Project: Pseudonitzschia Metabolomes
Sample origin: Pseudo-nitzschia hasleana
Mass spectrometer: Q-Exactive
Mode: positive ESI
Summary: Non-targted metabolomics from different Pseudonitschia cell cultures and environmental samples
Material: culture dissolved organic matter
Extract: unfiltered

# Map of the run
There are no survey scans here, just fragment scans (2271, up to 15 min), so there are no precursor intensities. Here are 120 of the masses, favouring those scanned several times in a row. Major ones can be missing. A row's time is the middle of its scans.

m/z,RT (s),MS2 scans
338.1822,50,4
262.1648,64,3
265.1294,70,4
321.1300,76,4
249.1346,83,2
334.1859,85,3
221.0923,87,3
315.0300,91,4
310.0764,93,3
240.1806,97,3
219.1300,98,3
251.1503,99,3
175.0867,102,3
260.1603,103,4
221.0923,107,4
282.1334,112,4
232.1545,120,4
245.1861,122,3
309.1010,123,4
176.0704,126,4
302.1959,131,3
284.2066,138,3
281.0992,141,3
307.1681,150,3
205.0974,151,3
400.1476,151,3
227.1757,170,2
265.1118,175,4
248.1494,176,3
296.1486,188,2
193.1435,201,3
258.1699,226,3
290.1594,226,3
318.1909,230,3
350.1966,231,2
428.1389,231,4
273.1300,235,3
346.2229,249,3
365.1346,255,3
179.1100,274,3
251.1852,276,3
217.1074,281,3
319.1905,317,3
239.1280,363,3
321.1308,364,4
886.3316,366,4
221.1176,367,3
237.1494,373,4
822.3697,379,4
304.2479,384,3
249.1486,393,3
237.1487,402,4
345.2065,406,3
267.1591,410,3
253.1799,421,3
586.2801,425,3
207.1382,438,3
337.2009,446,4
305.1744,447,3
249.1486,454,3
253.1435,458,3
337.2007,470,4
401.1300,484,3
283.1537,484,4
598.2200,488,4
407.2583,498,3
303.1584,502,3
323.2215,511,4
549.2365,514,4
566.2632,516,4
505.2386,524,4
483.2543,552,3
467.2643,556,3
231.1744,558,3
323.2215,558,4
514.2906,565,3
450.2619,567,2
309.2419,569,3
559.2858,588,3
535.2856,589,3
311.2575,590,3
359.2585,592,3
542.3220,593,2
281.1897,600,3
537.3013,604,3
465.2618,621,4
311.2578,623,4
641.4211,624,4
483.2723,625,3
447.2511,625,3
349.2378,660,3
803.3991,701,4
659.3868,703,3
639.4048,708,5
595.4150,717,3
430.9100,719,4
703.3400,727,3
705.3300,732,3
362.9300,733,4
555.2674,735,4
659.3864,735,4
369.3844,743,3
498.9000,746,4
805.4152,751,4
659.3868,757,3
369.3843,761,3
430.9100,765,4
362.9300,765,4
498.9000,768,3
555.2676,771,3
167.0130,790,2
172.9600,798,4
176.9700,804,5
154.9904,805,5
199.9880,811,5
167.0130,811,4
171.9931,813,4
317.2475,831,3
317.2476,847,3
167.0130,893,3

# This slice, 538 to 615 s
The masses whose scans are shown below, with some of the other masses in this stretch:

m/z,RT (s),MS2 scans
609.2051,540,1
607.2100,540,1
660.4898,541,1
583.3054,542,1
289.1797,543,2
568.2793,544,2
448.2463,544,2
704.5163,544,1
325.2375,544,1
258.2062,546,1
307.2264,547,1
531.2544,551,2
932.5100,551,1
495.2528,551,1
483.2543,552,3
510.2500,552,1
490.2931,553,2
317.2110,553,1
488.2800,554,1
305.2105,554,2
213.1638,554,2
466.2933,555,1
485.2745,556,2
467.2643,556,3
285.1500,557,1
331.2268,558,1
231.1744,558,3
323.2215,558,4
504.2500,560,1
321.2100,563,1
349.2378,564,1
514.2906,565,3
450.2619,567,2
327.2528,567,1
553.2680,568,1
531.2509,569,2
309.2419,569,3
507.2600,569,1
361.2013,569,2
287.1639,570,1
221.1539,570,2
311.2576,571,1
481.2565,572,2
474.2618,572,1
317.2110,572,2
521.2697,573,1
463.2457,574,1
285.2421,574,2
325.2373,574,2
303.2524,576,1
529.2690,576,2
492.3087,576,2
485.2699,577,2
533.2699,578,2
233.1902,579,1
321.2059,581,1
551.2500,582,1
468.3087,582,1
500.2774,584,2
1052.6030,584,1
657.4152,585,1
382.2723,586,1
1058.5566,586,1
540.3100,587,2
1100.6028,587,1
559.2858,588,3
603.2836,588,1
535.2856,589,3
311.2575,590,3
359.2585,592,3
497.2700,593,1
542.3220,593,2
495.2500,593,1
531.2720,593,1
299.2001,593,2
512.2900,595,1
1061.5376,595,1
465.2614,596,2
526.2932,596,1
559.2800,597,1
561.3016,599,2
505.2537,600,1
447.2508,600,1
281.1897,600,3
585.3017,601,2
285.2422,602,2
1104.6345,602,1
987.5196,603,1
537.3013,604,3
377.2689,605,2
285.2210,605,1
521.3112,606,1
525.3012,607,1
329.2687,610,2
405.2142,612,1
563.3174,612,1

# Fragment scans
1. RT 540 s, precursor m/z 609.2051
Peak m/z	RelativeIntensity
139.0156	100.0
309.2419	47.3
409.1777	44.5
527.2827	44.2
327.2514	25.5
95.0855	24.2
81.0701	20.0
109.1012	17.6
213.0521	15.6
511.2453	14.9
Fragments with one fitting formula: 109.1012 C8H13+, 95.0855 C7H11+, 81.0701 C6H9+.

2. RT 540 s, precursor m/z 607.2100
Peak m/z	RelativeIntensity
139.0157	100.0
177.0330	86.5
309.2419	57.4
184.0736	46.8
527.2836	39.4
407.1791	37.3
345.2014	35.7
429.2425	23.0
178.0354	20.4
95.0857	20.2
Fragments with one fitting formula: 95.0857 C7H11+.

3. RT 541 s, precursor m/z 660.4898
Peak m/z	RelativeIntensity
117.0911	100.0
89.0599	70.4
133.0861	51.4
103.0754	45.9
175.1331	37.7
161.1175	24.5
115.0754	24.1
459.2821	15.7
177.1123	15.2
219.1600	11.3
Likely formula C32H66O12 ([M+NH4]+, ion C32H70NO12+). Confidence 0.95.
Fragment ions: 89.0599 = C4H9O2+; 103.0754 = C5H11O2+; 115.0754 = C6H11O2+; 117.0911 = C6H13O2+; 133.0861 = C6H13O3+; 161.1175 = C8H17O3+; 175.1331 = C9H19O3+; 177.1123 = C8H17O4+; 219.1600 = C11H23O4+; 459.2821 = C20H43O11+
Structure candidates for C32H66O12 [M+NH4]+, most likely first: 8% CC(O)COC(C)COC(C)COC(C)COC(C)COC(C)COC(C)COC(C)COC(C)COC(C)COCCO (in silico); 6% CC(CO)OCC(C)OCC(C)OCC(C)OCC(C)OCC(C)OCC(C)OCC(C)OCC(C)OCC(C)OCCO (in silico); 4% CCOCC(O)COC(C)COC(C)COC(C)COC(C)COC(C)COC(C)COC(C)COC(C)COC(C)CO; 82% something else

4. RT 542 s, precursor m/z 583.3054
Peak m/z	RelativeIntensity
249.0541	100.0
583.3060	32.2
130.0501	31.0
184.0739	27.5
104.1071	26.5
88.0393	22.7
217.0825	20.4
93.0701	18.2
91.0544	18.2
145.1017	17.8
Fragments with one fitting formula: 145.1017 C11H13+, 130.0501 C5H8NO3+, 104.1071 C5H14NO+, 93.0701 C7H9+, 91.0544 C7H7+, 88.0393 C3H6NO2+.

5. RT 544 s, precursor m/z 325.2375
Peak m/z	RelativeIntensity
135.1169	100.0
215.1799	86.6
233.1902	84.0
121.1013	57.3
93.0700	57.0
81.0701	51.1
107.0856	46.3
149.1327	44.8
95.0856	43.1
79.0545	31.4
The ion is C19H33O4+. Confidence 1.00.
Fragment ions: 79.0545 = C6H7+; 81.0701 = C6H9+; 93.0700 = C7H9+; 95.0856 = C7H11+; 107.0856 = C8H11+; 121.1013 = C9H13+; 135.1169 = C10H15+; 149.1327 = C11H17+; 215.1799 = C16H23+; 233.1902 = C16H25O+ (C3H8O3 lost)

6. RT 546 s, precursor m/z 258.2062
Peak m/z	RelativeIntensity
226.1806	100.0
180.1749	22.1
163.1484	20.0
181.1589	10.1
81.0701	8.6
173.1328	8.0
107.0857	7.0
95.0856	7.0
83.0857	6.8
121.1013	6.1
The ion is C14H28NO3+. Confidence 1.00. Class: Fatty Acyls.
Fragment ions: 81.0701 = C6H9+; 83.0857 = C6H11+; 95.0856 = C7H11+; 107.0857 = C8H11+; 121.1013 = C9H13+; 163.1484 = C12H19+; 173.1328 = C13H17+; 180.1749 = C12H22N+ (C2H6O3 lost); 181.1589 = C12H21O+ (C2H7NO2 lost); 226.1806 = C13H24NO2+ (CH4O lost)

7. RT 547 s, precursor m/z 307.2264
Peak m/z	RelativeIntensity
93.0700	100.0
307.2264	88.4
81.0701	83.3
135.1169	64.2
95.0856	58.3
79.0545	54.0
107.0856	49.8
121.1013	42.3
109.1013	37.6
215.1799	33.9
The ion is C19H31O3+. Confidence 1.00.
Fragment ions: 79.0545 = C6H7+; 81.0701 = C6H9+; 93.0700 = C7H9+; 95.0856 = C7H11+; 107.0856 = C8H11+; 109.1013 = C8H13+; 121.1013 = C9H13+; 135.1169 = C10H15+; 215.1799 = C16H23+ (C3H8O3 lost); 307.2264 = C19H31O3+ (precursor)

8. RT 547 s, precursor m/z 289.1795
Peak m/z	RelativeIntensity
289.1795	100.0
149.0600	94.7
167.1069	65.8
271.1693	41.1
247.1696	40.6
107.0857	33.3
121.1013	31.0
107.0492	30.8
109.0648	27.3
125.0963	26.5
The ion is C18H25O3+. May be an in-source fragment. Confidence 1.00.
Fragment ions: 107.0492 = C7H7O+; 107.0857 = C8H11+; 109.0648 = C7H9O+; 121.1013 = C9H13+; 125.0963 = C8H13O+; 149.0600 = C9H9O2+; 167.1069 = C10H15O2+; 247.1696 = C16H23O2+ (C2H2O lost); 271.1693 = C18H23O2+ (H2O lost); 289.1795 = C18H25O3+ (precursor)

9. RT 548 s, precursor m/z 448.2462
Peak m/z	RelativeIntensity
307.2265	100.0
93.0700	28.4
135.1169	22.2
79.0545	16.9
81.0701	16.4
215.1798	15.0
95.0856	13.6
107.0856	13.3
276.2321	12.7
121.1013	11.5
LPE 16:3, C21H38NO7P, [M+H]+; lysophosphatidylethanolamine by its class-specific fragments.
Fragment ions: 79.0545 = C6H7+; 81.0701 = C6H9+; 93.0700 = C7H9+; 95.0856 = C7H11+; 107.0856 = C8H11+; 121.1013 = C9H13+; 135.1169 = C10H15+; 215.1798 = C16H23+; 276.2321 = C18H30NO+; 307.2265 = C19H31O3+

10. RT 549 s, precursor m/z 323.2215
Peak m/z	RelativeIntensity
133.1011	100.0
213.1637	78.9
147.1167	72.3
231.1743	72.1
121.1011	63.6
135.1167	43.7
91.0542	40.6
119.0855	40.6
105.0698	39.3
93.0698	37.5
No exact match. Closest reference: Dihydrotestosterone, CC12CCC3C(CCC4CC(=O)CCC43C)C1CCC2O ([M+H]+ 291.2319), shifted by +31.9898 (+O2). (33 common, 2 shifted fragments) Ion C19H31O4+, neutral C19H30O4. The scaffold is a hypothesis.
Fragment ions: 91.0542 = C7H7+; 93.0698 = C7H9+; 105.0698 = C8H9+; 119.0855 = C9H11+; 121.1011 = C9H13+; 133.1011 = C10H13+; 135.1167 = C10H15+; 147.1167 = C11H15+; 213.1637 = C16H21+

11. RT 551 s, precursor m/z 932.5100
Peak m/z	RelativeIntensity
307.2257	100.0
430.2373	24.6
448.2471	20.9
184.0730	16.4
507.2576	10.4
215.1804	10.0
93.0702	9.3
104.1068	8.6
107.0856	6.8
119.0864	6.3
Fragments with one fitting formula: 107.0856 C8H11+, 104.1068 C5H14NO+, 93.0702 C7H9+.

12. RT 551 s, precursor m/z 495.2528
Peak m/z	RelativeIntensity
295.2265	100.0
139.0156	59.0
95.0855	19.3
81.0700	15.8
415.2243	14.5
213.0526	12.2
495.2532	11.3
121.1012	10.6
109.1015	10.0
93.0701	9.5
Fragments with one fitting formula: 121.1012 C9H13+, 109.1015 C8H13+, 95.0855 C7H11+, 93.0701 C7H9+, 81.0700 C6H9+.

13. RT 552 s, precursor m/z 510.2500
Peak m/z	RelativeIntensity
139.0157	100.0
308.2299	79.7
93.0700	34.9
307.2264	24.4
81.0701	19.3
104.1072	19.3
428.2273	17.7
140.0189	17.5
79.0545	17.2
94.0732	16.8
Fragments with one fitting formula: 104.1072 C5H14NO+, 93.0700 C7H9+, 81.0701 C6H9+, 79.0545 C6H7+.

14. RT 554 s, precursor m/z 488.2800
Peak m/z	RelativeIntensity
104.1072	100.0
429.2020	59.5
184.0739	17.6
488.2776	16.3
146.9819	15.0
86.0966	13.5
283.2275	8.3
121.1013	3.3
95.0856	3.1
Fragments with one fitting formula: 104.1072 C5H14NO+, 86.0966 C5H12N+.

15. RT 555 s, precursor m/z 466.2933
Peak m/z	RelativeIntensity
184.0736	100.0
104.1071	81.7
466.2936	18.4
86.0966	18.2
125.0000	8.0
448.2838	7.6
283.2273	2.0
Lipid: LPC 14:1 (C22H44NO7P, [M+H]+). Double-bond position and branching are not determined.
Fragment ions: 86.0966 = C5H12N+; 104.1071 = C5H14NO+; 125.0000 = C2H6O4P+; 184.0736 = C5H15NO4P+; 448.2838 = C22H43NO6P+ (H2O lost); 466.2936 = C22H45NO7P+ (precursor)

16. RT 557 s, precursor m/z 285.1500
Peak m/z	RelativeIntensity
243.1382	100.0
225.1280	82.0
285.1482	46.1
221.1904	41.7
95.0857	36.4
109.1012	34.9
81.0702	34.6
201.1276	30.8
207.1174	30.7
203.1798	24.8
Precursor loses C2H4O2 to 225.1280. Fragments with one fitting formula: 109.1012 C8H13+, 95.0857 C7H11+, 81.0702 C6H9+.

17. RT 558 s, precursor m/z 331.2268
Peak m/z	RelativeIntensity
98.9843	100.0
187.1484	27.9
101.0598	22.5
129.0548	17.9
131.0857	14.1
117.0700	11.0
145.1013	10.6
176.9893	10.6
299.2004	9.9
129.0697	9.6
The ion is C21H31O3+. Some main peaks are unassigned, so the spectrum may be mixed.

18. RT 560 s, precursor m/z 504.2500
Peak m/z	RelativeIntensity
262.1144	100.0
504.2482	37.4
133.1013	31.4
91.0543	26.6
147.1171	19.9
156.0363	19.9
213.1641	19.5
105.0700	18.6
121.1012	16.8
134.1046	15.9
Elutes with scan 15, and the two masses fit one molecule, C22H44NO7P, as [M+H]+ there and [M+K]+ here. Going by this scan only: Fragments with one fitting formula: 147.1171 C11H15+, 133.1013 C10H13+, 121.1012 C9H13+, 105.0700 C8H9+, 91.0543 C7H7+.

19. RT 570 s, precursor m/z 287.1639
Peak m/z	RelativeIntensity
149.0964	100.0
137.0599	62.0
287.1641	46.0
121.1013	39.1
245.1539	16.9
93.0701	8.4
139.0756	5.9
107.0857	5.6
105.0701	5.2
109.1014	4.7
Ion formula probably C18H23O3+. Confidence 0.88.
Fragment ions: 93.0701 = C7H9+; 105.0701 = C8H9+; 107.0857 = C8H11+; 109.1014 = C8H13+; 121.1013 = C9H13+; 137.0599 = C8H9O2+; 139.0756 = C8H11O2+; 149.0964 = C10H13O+; 245.1539 = C16H21O2+ (C2H2O lost); 287.1641 = C18H23O3+ (precursor)

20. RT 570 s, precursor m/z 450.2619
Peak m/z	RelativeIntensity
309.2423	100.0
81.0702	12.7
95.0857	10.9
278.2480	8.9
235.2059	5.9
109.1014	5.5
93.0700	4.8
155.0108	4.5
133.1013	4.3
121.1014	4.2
Lipid: LPE 16:2 (C21H40NO7P, [M+H]+).
Fragment ions: 81.0702 = C6H9+; 93.0700 = C7H9+; 95.0857 = C7H11+; 109.1014 = C8H13+; 121.1014 = C9H13+; 133.1013 = C10H13+; 155.0108 = C3H8O5P+; 235.2059 = C16H27O+; 278.2480 = C18H32NO+; 309.2423 = C19H33O3+

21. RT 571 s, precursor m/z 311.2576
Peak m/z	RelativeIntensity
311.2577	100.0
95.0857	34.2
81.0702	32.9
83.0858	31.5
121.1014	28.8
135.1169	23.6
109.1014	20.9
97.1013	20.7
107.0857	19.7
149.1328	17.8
The ion is C19H35O3+. Confidence 1.00. Class: Glycerolipids.
Fragment ions: 81.0702 = C6H9+; 83.0858 = C6H11+; 95.0857 = C7H11+; 97.1013 = C7H13+; 107.0857 = C8H11+; 109.1014 = C8H13+; 121.1014 = C9H13+; 135.1169 = C10H15+; 149.1328 = C11H17+; 311.2577 = C19H35O3+ (precursor)

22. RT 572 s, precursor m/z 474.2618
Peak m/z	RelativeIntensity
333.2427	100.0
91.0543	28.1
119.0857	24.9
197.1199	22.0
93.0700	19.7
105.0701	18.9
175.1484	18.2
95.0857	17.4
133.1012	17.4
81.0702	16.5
Fragments are those of a lysophosphatidylethanolamine. Mass fits LPE 18:4, C23H40NO7P, as [M+H]+. Double-bond position and branching are not determined.
Fragment ions: 81.0702 = C6H9+; 91.0543 = C7H7+; 93.0700 = C7H9+; 95.0857 = C7H11+; 105.0701 = C8H9+; 119.0857 = C9H11+; 133.1012 = C10H13+; 175.1484 = C13H19+; 197.1199 = C14H15N+•; 333.2427 = C21H33O3+

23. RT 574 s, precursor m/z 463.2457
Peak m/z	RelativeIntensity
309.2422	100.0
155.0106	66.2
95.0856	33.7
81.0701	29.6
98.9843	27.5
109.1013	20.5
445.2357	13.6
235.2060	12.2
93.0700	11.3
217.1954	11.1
Ion formula probably C22H40O8P+. Confidence 0.56.
Fragment ions: 81.0701 = C6H9+; 93.0700 = C7H9+; 95.0856 = C7H11+; 98.9843 = H4O4P+; 109.1013 = C8H13+; 155.0106 = C3H8O5P+; 217.1954 = C16H25+; 235.2060 = C16H27O+; 309.2422 = C19H33O3+; 445.2357 = C22H38O7P+ (H2O lost)

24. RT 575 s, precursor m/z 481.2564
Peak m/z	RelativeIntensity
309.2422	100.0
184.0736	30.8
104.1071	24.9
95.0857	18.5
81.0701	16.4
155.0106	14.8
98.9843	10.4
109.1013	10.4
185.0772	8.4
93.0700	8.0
Fragments with one fitting formula: 109.1013 C8H13+, 104.1071 C5H14NO+, 95.0857 C7H11+, 93.0700 C7H9+, 81.0701 C6H9+.

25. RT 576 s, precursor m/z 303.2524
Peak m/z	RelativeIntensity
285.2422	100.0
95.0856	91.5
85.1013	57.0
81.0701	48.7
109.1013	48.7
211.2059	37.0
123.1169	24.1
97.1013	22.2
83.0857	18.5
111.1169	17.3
Level 3: C17H34O4 | [M+H]+ | MG 14:0 or isomer. Class: monoacylglycerol.
Fragment ions: 81.0701 = C6H9+; 83.0857 = C6H11+; 85.1013 = C6H13+; 95.0856 = C7H11+; 97.1013 = C7H13+; 109.1013 = C8H13+; 111.1169 = C8H15+; 123.1169 = C9H15+; 211.2059 = C14H27O+ (C3H8O3 lost); 285.2422 = C17H33O3+ (H2O lost)

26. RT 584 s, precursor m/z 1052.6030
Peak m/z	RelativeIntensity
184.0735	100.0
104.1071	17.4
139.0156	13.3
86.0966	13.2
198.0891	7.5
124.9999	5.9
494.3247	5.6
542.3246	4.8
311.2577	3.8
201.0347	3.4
Fragments with one fitting formula: 104.1071 C5H14NO+, 86.0966 C5H12N+.

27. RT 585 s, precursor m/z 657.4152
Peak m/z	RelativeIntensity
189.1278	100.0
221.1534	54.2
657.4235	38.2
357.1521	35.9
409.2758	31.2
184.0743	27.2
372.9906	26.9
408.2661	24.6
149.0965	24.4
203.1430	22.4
Ion formula probably C42H57O6+. Confidence 0.65.
Fragment ions: 149.0965 = C10H13O+; 189.1278 = C13H17O+; 203.1430 = C14H19O+; 221.1534 = C14H21O2+; 408.2661 = C27H36O3+•; 657.4235 = C42H57O6+ (precursor)

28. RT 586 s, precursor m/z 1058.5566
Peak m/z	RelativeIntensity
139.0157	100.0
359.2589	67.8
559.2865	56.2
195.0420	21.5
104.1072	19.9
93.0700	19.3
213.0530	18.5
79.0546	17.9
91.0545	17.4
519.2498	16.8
Fragments with one fitting formula: 104.1072 C5H14NO+, 93.0700 C7H9+, 91.0545 C7H7+, 79.0546 C6H7+.

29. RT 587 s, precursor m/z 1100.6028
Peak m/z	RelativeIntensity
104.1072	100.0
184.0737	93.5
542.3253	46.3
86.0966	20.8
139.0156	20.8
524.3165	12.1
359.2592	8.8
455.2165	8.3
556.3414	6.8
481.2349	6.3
Fragments with one fitting formula: 104.1072 C5H14NO+, 86.0966 C5H12N+.

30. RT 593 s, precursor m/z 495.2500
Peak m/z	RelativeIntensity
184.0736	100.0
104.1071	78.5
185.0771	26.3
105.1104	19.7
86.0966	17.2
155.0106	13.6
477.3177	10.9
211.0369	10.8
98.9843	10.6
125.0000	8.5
Fragments with one fitting formula: 104.1071 C5H14NO+, 86.0966 C5H12N+. Candidate ion formulas, none certain: C23H40N2NaO6S+, score 0.16.

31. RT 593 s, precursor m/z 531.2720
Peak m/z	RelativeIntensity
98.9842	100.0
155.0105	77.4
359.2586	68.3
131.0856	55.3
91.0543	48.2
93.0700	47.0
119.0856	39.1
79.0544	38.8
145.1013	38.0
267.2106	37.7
A weak lead: LPG 20:5, C26H43O9P, [M+H]+. Confidence 0.59.
Fragment ions: 79.0544 = C6H7+; 91.0543 = C7H7+; 93.0700 = C7H9+; 98.9842 = H4O4P+; 119.0856 = C9H11+; 131.0856 = C10H11+; 145.1013 = C11H13+; 155.0105 = C3H8O5P+; 267.2106 = C20H27+; 359.2586 = C23H35O3+

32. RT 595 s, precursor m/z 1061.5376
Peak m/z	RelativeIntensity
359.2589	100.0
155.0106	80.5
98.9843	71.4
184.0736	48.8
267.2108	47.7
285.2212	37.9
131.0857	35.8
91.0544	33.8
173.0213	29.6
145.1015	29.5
Comes out with scan 31, and the two masses fit one molecule, C26H43O9P, as [M+H]+ there and [2M+H]+ here. Going by this scan only: Fragments with one fitting formula: 145.1015 C11H13+, 131.0857 C10H11+, 91.0544 C7H7+.

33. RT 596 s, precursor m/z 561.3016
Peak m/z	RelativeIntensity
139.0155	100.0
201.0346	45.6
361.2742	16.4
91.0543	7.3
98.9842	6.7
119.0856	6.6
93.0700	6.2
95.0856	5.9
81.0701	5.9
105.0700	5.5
Fragments with one fitting formula: 119.0856 C9H11+, 105.0700 C8H9+, 95.0856 C7H11+, 93.0700 C7H9+, 91.0543 C7H7+, 81.0701 C6H9+.

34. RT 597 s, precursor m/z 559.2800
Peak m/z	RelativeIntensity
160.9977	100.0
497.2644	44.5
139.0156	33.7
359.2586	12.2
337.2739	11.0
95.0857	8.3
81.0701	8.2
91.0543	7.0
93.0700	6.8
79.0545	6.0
Fragments with one fitting formula: 95.0857 C7H11+, 93.0700 C7H9+, 91.0543 C7H7+, 81.0701 C6H9+, 79.0545 C6H7+. Candidate ion formulas, none certain: C29H45NaO7P+, score 0.16.

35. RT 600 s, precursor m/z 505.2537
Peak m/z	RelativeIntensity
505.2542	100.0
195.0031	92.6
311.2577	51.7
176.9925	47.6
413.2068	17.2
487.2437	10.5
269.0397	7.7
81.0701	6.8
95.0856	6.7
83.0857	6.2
[M+Na]+ of LPG 16:1, C22H43O9P. Confidence 0.98.
Fragment ions: 81.0701 = C6H9+; 83.0857 = C6H11+; 95.0856 = C7H11+; 176.9925 = C3H7NaO5P+; 195.0031 = C3H9NaO6P+; 311.2577 = C19H35O3+; 413.2068 = C19H35NaO6P+ (C3H8O3 lost); 487.2437 = C22H41NaO8P+ (H2O lost); 505.2542 = C22H43NaO9P+ (precursor)

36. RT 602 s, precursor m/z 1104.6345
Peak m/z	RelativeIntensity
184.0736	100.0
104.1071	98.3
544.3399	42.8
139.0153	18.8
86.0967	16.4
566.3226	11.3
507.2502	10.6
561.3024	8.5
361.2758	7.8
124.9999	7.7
Fragments with one fitting formula: 104.1071 C5H14NO+, 86.0967 C5H12N+.

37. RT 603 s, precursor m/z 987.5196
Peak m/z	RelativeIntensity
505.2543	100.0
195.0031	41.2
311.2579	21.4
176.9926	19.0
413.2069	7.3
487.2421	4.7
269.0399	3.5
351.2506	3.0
Comes out with scan 35, and together they fit one molecule, C22H43O9P, as [M+Na]+ there and [2M+Na]+ here. So this ion is probably C44H86NaO18P2+.
Fragment ions: 176.9926 = C3H7NaO5P+; 195.0031 = C3H9NaO6P+; 311.2579 = C19H35O3+; 413.2069 = C19H35NaO6P+

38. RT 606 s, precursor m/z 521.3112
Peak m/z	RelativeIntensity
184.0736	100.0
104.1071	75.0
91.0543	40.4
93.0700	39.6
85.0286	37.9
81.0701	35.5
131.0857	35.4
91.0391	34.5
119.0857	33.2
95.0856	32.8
Fragments with one fitting formula: 131.0857 C10H11+, 119.0857 C9H11+, 104.1071 C5H14NO+, 95.0856 C7H11+, 93.0700 C7H9+, 91.0543 C7H7+, 91.0391 C3H7O3+, 85.0286 C4H5O2+, 81.0701 C6H9+.

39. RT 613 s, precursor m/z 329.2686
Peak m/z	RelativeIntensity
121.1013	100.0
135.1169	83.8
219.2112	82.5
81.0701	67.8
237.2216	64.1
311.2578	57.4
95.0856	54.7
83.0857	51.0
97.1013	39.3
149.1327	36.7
The ion is C19H37O4+. Confidence 1.00. Class: Glycerolipids.
Fragment ions: 81.0701 = C6H9+; 83.0857 = C6H11+; 95.0856 = C7H11+; 97.1013 = C7H13+; 121.1013 = C9H13+; 135.1169 = C10H15+; 149.1327 = C11H17+; 219.2112 = C16H27+; 237.2216 = C16H29O+ (C3H8O3 lost); 311.2578 = C19H35O3+ (H2O lost)

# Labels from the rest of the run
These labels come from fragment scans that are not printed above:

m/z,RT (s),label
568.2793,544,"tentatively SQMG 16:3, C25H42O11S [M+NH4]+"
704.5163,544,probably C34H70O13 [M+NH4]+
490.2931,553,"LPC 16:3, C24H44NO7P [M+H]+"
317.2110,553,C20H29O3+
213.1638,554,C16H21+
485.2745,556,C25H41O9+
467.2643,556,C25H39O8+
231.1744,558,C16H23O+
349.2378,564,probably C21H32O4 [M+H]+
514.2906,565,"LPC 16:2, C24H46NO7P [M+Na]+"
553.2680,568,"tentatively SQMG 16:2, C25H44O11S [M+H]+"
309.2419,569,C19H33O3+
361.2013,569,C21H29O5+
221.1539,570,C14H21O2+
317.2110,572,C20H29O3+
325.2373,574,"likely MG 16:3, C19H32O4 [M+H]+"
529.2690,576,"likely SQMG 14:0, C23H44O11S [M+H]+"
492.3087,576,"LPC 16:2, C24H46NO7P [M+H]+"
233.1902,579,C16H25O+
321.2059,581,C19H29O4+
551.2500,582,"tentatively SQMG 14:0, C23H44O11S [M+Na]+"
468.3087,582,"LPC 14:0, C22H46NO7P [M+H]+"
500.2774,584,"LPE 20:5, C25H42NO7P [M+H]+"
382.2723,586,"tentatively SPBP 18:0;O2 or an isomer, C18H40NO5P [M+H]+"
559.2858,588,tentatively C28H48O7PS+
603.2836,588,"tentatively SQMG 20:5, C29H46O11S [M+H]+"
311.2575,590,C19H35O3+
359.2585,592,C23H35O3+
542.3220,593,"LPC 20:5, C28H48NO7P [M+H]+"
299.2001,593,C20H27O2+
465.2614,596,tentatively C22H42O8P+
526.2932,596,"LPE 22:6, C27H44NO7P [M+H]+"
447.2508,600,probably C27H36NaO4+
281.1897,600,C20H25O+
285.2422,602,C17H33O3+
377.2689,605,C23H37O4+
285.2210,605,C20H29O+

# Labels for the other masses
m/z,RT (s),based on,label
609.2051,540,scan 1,unassigned
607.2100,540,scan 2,unassigned
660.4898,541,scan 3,probably C32H66O12 [M+NH4]+
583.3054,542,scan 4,unassigned
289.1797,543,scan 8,C18H25O3+
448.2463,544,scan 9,"LPE 16:3, C21H38NO7P [M+H]+"
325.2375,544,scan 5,C19H33O4+
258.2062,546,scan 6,C14H28NO3+
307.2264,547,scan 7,C19H31O3+
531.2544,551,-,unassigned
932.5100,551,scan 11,unassigned
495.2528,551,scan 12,unassigned
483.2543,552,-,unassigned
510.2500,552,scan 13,unassigned
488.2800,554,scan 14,unassigned
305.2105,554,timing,probably [M+H-H2O]+ of the molecule that gives 323.2215 (C19H30O4)
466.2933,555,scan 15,"LPC 14:1, C22H44NO7P [M+H]+"
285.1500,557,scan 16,unassigned
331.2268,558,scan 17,probably C21H31O3+ (the spectrum may be mixed)
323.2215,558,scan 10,probably C19H30O4 [M+H]+
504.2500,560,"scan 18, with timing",probably [M+K]+ of the molecule that gives 466.2933 (LPC 14:1)
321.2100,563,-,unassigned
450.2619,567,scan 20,"LPE 16:2, C21H40NO7P [M+H]+"
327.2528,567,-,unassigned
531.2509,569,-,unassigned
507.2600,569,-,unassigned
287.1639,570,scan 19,tentatively C18H23O3+
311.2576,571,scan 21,C19H35O3+
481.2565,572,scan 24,unassigned
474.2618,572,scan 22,"LPE 18:4, C23H40NO7P [M+H]+"
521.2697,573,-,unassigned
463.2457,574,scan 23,tentatively C22H40O8P+
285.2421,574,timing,probably [M+H-H2O]+ of the molecule that gives 303.2524 (tentatively MG 14:0 or an isomer)
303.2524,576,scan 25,"tentatively MG 14:0 or an isomer, C17H34O4 [M+H]+"
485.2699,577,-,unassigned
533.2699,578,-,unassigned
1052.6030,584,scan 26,unassigned
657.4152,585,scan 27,tentatively C42H57O6+
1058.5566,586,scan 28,unassigned
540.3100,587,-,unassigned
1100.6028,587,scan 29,unassigned
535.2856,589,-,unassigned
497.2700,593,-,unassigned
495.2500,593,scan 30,unassigned
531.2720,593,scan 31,"tentatively LPG 20:5, C26H43O9P [M+H]+"
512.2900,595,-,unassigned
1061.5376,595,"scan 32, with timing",probably [2M+H]+ of the molecule that gives 531.2720 (tentatively LPG 20:5)
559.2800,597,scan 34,unassigned
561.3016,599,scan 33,unassigned
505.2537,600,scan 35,"LPG 16:1, C22H43O9P [M+Na]+"
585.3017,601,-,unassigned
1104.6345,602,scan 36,unassigned
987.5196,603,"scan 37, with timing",probably [2M+Na]+ of the molecule that gives 505.2537 (LPG 16:1)
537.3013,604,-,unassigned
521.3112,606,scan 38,unassigned
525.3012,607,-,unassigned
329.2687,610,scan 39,C19H37O4+
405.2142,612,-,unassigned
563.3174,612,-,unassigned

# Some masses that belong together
- At 555 s, 2 masses probably come from one molecule, LPC 14:1 (C22H44NO7P): 466.2933 [M+H]+ and 504.2500 [M+K]+.
- At 558 s, 2 masses probably come from one molecule, C19H30O4: 323.2215 [M+H]+ and 305.2105 [M+H-H2O]+.
- At 576 s, 2 masses probably come from one molecule, tentatively MG 14:0 or an isomer (C17H34O4): 303.2524 [M+H]+ and 285.2421 [M+H-H2O]+.
- At 593 s, 2 masses probably come from one molecule, tentatively LPG 20:5 (C26H43O9P): 531.2720 [M+H]+ and 1061.5376 [2M+H]+.
- At 600 s, 2 masses probably come from one molecule, LPG 16:1 (C22H43O9P): 505.2537 [M+Na]+ and 987.5196 [2M+Na]+.